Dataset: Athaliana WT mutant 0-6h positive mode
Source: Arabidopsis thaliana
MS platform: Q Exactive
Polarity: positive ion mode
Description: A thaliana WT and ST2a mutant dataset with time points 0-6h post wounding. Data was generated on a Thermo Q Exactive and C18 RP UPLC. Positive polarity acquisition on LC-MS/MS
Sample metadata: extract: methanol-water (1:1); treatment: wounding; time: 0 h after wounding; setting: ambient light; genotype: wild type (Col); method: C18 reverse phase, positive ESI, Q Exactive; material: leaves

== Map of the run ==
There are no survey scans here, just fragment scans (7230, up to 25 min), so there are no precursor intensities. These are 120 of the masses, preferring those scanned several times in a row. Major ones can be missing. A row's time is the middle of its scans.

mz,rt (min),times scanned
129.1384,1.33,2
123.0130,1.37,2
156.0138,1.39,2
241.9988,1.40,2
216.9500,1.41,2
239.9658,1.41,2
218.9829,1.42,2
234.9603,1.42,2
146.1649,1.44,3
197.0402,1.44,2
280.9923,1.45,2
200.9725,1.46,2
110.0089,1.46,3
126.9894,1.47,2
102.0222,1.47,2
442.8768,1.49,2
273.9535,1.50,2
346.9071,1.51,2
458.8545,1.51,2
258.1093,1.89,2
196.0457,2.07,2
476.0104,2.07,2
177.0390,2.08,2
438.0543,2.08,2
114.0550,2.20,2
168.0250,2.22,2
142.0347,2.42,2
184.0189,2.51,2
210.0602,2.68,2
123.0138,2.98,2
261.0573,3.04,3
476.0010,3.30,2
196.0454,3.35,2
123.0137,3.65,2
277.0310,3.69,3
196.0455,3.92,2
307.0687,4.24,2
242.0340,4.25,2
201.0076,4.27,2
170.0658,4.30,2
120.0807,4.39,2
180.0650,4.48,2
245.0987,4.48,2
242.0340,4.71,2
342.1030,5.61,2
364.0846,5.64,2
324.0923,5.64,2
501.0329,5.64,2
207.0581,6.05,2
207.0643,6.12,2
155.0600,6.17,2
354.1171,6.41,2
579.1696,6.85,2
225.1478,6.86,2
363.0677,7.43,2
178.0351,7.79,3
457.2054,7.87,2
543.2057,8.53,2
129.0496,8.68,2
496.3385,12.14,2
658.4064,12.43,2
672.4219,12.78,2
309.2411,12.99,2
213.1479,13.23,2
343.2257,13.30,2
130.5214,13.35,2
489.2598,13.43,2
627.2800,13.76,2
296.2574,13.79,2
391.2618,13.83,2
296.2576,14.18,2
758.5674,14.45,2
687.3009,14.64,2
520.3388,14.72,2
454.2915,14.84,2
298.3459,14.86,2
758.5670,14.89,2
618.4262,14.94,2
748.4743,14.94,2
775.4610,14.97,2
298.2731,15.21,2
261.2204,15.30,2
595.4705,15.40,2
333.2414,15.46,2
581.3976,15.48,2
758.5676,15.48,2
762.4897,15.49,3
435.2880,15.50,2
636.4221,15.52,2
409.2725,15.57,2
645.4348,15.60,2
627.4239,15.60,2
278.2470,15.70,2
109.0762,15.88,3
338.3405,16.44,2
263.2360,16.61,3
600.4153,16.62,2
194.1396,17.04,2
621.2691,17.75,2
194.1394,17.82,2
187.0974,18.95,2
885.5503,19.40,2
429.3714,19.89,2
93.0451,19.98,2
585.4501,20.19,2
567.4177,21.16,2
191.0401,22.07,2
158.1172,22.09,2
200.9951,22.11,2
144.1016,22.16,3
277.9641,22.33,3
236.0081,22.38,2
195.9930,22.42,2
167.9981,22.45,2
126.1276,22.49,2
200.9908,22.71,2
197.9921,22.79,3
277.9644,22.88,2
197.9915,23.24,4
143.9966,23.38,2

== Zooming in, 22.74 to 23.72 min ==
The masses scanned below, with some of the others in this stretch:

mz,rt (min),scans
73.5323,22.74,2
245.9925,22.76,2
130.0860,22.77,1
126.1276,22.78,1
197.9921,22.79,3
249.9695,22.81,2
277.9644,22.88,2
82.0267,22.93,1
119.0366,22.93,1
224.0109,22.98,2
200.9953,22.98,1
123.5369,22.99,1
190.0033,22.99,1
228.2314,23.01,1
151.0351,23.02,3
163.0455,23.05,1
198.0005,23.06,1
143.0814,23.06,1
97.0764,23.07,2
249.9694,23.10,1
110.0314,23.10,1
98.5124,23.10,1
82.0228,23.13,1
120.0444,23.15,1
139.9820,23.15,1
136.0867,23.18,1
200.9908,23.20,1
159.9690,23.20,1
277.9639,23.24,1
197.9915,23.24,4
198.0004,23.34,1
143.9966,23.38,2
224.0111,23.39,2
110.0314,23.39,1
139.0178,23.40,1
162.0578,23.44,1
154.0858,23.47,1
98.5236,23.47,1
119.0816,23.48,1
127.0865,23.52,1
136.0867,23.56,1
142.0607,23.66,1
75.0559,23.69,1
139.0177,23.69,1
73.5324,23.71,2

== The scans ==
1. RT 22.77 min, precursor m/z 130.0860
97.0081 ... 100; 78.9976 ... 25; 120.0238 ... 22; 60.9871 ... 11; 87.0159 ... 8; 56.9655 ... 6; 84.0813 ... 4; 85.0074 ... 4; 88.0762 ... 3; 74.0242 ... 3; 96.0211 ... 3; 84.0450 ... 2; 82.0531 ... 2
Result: Tentative composition C6H12NO2+. Some main peaks are unassigned, so the spectrum may be mixed.

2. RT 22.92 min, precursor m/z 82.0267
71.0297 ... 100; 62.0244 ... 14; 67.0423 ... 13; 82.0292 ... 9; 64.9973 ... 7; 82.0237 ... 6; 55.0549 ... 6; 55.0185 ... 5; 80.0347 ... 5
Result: No formula scored well. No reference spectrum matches.

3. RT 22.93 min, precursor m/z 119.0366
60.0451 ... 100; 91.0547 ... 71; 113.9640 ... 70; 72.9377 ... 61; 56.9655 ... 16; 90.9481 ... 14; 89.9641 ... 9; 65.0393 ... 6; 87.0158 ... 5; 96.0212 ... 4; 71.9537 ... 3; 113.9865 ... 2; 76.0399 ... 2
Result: By mass alone: 65.0393 C5H5+. No formula scored well. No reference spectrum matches.

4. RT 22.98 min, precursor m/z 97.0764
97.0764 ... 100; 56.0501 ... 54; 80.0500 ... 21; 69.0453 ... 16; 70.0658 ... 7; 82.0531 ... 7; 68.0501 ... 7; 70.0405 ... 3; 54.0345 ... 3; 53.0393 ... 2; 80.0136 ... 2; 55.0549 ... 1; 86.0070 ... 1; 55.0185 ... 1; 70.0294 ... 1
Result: Losses from the precursor: NH3 to 80.0500, HCN to 70.0658, C2H4 to 69.0453. By mass alone: 80.0500 C5H6N+, 70.0658 C4H8N+, 69.0453 C3H5N2+, 68.0501 C4H6N+, 56.0501 C3H6N+. No formula scored well. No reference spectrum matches.

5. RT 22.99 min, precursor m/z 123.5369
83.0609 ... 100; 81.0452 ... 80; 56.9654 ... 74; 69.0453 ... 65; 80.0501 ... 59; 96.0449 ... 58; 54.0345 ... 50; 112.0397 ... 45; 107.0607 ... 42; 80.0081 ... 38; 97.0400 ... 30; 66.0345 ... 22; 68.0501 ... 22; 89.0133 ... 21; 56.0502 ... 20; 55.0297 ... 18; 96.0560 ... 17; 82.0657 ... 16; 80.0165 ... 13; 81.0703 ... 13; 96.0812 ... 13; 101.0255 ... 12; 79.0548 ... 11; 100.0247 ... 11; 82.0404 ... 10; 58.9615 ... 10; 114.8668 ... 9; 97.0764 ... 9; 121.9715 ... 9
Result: No formula scored well. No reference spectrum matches.

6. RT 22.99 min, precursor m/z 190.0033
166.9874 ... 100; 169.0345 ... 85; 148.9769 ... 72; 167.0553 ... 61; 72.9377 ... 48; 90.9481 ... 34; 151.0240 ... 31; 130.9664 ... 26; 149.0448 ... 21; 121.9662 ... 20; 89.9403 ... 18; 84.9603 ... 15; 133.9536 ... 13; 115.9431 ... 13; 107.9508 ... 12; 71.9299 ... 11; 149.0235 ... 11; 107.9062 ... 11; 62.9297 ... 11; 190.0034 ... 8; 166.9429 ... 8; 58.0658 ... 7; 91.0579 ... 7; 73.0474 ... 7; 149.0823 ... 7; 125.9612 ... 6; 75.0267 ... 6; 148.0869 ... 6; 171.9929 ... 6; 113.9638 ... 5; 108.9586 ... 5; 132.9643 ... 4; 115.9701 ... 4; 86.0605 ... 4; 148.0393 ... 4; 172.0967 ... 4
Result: Reads as inorganic or metal-containing ion.

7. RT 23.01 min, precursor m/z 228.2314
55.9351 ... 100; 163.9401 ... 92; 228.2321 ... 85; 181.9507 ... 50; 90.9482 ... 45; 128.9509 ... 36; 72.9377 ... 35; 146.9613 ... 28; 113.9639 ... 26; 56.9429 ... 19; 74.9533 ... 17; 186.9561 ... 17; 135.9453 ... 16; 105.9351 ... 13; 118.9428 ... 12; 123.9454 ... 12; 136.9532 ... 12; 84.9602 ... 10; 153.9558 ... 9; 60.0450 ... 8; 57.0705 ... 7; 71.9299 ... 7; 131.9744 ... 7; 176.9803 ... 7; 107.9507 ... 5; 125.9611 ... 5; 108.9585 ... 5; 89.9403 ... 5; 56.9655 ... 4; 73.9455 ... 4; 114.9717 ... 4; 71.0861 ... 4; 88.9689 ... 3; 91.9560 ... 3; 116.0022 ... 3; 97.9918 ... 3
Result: Reads as inorganic or metal-containing ion.

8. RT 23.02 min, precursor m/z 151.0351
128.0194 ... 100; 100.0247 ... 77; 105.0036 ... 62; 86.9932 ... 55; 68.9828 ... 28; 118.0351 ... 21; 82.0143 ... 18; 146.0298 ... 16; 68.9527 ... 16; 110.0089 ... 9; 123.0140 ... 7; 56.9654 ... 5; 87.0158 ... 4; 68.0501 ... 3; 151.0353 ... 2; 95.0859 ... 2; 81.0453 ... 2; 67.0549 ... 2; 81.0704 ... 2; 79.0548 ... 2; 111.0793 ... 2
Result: Reads as magnesium adduct ion (MgC5H7N2O2+).

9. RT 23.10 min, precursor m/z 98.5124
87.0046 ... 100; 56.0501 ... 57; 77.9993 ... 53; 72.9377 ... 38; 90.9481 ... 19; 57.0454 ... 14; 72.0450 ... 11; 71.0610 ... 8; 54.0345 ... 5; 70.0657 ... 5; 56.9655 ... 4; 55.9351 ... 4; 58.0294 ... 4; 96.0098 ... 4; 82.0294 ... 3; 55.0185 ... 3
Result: No formula scored well. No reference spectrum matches.

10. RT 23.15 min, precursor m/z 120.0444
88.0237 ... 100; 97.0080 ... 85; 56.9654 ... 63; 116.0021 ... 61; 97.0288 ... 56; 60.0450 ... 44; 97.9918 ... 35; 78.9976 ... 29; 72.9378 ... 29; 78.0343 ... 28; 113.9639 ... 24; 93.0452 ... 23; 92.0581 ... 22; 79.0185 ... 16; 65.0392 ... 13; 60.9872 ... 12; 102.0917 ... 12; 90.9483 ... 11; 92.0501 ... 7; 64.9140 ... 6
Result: Tentative composition C7H6NO+. This spectrum alone may not be enough to confirm it. Some main peaks are unassigned, so the spectrum may be mixed.

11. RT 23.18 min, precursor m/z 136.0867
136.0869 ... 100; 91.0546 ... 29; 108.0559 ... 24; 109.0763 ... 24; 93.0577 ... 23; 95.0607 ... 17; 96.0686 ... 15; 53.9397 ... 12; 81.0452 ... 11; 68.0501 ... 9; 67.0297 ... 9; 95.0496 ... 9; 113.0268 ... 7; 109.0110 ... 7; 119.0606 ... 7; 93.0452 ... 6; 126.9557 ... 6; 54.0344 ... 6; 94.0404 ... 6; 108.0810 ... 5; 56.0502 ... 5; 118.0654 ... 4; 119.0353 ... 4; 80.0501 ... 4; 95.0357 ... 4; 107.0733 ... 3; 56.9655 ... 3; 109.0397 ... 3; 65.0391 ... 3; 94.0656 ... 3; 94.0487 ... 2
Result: Ion formula C7H10N3+; adduct and structure open.
Fragment ions:
  54.0344: C3H4N+ (loss of C4H6N2)
  56.0502: C3H6N+ (loss of C4H4N2)
  65.0391: C5H5+ (loss of C2H5N3)
  67.0297: C3H3N2+ (loss of C4H7N)
  68.0501: C4H6N+ (loss of C3H4N2)
  80.0501: C5H6N+ (loss of C2H4N2)
  81.0452: C4H5N2+ (loss of C3H5N)
  93.0452: C5H5N2+ (loss of C2H5N)
  93.0577: C6H7N+•
  94.0404: C4H4N3+ (loss of C3H6)
  94.0656: C6H8N+ (loss of CH2N2)
  95.0607: C5H7N2+ (loss of C2H3N)
  108.0559: C5H6N3+ (loss of C2H4)
  109.0763: C6H9N2+ (loss of HCN)
  119.0606: C7H7N2+ (loss of NH3)
  136.0869: C7H10N3+ precursor

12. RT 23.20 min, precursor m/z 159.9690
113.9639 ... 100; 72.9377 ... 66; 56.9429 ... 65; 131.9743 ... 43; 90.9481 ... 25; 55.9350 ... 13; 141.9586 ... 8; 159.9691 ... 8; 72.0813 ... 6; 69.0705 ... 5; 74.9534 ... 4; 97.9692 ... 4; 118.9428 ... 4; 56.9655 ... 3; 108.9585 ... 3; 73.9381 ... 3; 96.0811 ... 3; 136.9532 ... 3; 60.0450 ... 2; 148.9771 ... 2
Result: Reads as inorganic or metal-containing ion.

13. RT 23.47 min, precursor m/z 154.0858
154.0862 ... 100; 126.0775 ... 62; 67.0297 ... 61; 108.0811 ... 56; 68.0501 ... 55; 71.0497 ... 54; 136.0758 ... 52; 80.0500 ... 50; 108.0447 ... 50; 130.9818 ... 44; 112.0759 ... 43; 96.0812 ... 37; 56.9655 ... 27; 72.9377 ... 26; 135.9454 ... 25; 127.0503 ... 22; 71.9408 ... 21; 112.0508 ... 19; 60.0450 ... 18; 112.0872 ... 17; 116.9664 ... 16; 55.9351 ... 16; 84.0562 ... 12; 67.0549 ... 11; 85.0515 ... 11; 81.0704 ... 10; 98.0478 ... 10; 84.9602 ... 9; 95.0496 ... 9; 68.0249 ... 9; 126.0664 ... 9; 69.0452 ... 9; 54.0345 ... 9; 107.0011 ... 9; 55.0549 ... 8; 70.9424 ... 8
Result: Ion C8H12NO2+, likely [M+H]+ of C8H11NO2; structure open.
Fragment ions:
  54.0345: C3H4N+
  55.0549: C4H7+ (loss of C4H5NO2)
  60.0450: C2H6NO+ (loss of C6H6O)
  67.0549: C5H7+ (loss of C3H5NO2)
  68.0501: C4H6N+ (loss of C4H6O2)
  71.0497: C4H7O+ (loss of C4H5NO)
  80.0500: C5H6N+ (loss of C3H6O2)
  81.0704: C6H9+ (loss of C2H3NO2)
  95.0496: C6H7O+ (loss of C2H5NO)
  96.0812: C6H10N+ (loss of C2H2O2)
  108.0447: C6H6NO+ (loss of C2H6O)
  108.0811: C7H10N+ (loss of CH2O2)
  112.0759: C6H10NO+ (loss of C2H2O)
  136.0758: C8H10NO+ (loss of H2O)
  154.0862: C8H12NO2+ precursor

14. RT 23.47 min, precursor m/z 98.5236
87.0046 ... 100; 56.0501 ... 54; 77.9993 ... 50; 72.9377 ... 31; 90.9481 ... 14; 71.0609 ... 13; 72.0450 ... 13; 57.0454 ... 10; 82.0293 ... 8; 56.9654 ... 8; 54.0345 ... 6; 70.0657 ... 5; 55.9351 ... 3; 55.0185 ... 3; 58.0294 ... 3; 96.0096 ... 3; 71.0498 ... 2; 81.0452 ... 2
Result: No formula scored well. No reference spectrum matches.

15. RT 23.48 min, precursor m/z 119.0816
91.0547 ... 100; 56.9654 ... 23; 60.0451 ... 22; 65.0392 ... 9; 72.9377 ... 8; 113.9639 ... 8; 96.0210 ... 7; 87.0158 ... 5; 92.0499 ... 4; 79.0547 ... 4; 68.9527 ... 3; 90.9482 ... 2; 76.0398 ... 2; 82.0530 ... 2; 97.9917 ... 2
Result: Tentative composition C4H11N2O2+. Some main peaks are unassigned, so the spectrum may be mixed.

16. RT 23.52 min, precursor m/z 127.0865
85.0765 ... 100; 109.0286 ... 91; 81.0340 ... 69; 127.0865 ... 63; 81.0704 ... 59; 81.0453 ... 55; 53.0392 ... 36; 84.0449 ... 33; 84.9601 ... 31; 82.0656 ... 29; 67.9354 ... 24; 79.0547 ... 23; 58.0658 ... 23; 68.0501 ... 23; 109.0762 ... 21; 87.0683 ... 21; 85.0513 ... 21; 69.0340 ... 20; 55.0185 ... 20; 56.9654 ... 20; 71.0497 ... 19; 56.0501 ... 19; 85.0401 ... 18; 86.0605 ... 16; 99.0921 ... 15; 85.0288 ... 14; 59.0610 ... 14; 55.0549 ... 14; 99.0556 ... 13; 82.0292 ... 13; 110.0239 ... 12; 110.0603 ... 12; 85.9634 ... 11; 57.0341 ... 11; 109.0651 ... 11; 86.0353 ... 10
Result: Ion C6H11N2O+, likely [M+H]+ of C6H10N2O; structure open.
Fragment ions:
  53.0392: C4H5+ (loss of C2H6N2O)
  55.0185: C3H3O+ (loss of C3H8N2)
  55.0549: C4H7+ (loss of C2H4N2O)
  56.0501: C3H6N+ (loss of C3H5NO)
  57.0341: C3H5O+ (loss of C3H6N2)
  58.0658: C3H8N+ (loss of C3H3NO)
  59.0610: C2H7N2+ (loss of C4H4O)
  68.0501: C4H6N+ (loss of C2H5NO)
  69.0340: C4H5O+ (loss of C2H6N2)
  71.0497: C4H7O+ (loss of C2H4N2)
  81.0340: C5H5O+ (loss of CH6N2)
  81.0453: C4H5N2+ (loss of C2H6O)
  82.0292: C4H4NO+ (loss of C2H7N)
  82.0656: C5H8N+ (loss of CH3NO)
  84.0449: C4H6NO+ (loss of C2H5N)
  85.0401: C3H5N2O+ (loss of C3H6)
  85.0765: C4H9N2+ (loss of C2H2O)
  86.0605: C4H8NO+ (loss of C2H3N)
  99.0556: C4H7N2O+ (loss of C2H4)
  99.0921: C5H11N2+ (loss of CO)
  109.0762: C6H9N2+ (loss of H2O)
  110.0603: C6H8NO+ (loss of NH3)
  127.0865: C6H11N2O+ precursor

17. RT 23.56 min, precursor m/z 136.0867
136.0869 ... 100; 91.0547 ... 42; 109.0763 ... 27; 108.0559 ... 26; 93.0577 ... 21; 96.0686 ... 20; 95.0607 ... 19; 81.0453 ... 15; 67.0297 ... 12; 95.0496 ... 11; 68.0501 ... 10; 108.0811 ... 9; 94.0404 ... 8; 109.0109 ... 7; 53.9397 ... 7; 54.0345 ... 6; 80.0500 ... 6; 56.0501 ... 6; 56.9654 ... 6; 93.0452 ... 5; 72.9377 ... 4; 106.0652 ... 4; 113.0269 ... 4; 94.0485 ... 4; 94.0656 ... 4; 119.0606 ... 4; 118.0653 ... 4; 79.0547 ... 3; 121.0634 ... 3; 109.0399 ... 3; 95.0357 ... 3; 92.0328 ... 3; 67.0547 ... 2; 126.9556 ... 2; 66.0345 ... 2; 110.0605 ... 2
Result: Ion formula C7H10N3+; adduct and structure open.
Fragment ions:
  54.0345: C3H4N+ (loss of C4H6N2)
  56.0501: C3H6N+ (loss of C4H4N2)
  66.0345: C4H4N+ (loss of C3H6N2)
  67.0297: C3H3N2+ (loss of C4H7N)
  67.0547: C5H7+ (loss of C2H3N3)
  68.0501: C4H6N+ (loss of C3H4N2)
  79.0547: C6H7+ (loss of CH3N3)
  80.0500: C5H6N+ (loss of C2H4N2)
  81.0453: C4H5N2+ (loss of C3H5N)
  93.0452: C5H5N2+ (loss of C2H5N)
  93.0577: C6H7N+•
  94.0404: C4H4N3+ (loss of C3H6)
  94.0656: C6H8N+ (loss of CH2N2)
  95.0607: C5H7N2+ (loss of C2H3N)
  108.0559: C5H6N3+ (loss of C2H4)
  109.0763: C6H9N2+ (loss of HCN)
  119.0606: C7H7N2+ (loss of NH3)
  136.0869: C7H10N3+ precursor

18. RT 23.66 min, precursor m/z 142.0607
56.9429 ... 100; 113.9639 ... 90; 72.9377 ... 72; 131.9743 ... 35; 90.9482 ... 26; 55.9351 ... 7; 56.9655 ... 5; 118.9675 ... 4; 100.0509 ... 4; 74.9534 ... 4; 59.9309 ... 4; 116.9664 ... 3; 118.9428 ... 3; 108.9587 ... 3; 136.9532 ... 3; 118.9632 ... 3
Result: Reads as inorganic or metal-containing ion.

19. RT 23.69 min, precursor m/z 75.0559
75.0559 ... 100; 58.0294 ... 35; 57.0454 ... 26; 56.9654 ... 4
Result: Tentative composition C2H7N2O+.
Fragment ions:
  57.0454: C2H5N2+ (loss of H2O)
  58.0294: C2H4NO+ (loss of NH3)
  75.0559: C2H7N2O+ precursor
Candidates for C2H6N2O [M+H]+, with the chance of each:
  Acethydrazide, CC(=O)NN, p=9%
  1-hydroxyaziridin-2-amine, NC1CN1O, p=9%
  Methylurea, CNC(N)=O, p=6%
  3-aminoaziridin-2-ol, NC1NC1O, p=6%
  not listed, p=70%

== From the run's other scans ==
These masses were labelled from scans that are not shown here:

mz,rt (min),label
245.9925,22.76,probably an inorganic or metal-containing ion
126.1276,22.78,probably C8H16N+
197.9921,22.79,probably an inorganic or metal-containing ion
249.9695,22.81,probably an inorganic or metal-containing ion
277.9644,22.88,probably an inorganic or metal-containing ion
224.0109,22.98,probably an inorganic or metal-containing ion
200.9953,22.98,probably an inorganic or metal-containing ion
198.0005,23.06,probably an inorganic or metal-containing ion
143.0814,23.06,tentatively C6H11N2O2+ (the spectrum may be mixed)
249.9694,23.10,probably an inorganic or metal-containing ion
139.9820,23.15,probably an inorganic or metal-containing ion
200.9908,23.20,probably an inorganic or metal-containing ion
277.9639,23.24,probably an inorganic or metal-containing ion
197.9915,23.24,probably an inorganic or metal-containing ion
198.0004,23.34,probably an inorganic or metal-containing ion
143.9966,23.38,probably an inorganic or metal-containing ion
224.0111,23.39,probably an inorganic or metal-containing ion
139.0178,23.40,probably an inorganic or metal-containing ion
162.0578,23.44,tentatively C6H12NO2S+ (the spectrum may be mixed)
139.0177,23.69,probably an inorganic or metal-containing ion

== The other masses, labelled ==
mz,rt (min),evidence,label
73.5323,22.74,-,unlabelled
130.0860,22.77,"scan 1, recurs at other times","tentatively C6H12NO2+ (the spectrum may be mixed) (perhaps background, or a peak's tail)"
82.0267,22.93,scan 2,unlabelled
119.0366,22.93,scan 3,unlabelled
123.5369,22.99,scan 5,unlabelled
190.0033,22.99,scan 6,probably an inorganic or metal-containing ion
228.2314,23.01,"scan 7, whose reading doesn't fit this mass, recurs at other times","unlabelled (perhaps background, or a peak's tail)"
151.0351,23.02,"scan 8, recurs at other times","probably a magnesium adduct ion (perhaps background, or a peak's tail)"
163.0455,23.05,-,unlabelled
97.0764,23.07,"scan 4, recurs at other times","unlabelled (perhaps background, or a peak's tail)"
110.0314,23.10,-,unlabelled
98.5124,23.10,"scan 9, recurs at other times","unlabelled (perhaps background, or a peak's tail)"
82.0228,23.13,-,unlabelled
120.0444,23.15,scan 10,tentatively C7H6NO+ (the spectrum may be mixed)
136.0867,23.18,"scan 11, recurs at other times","C7H10N3+ (perhaps background, or a peak's tail)"
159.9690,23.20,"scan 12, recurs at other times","probably an inorganic or metal-containing ion (perhaps background, or a peak's tail)"
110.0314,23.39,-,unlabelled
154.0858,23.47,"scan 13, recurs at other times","probably C8H11NO2 [M+H]+ (perhaps background, or a peak's tail)"
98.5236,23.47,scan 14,unlabelled
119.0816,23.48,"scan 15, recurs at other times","tentatively C4H11N2O2+ (the spectrum may be mixed) (perhaps background, or a peak's tail)"
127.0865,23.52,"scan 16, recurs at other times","probably C6H10N2O [M+H]+ (perhaps background, or a peak's tail)"
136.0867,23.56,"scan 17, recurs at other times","C7H10N3+ (perhaps background, or a peak's tail)"
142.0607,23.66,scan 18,probably an inorganic or metal-containing ion
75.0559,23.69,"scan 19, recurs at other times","tentatively C2H7N2O+ (perhaps background, or a peak's tail)"
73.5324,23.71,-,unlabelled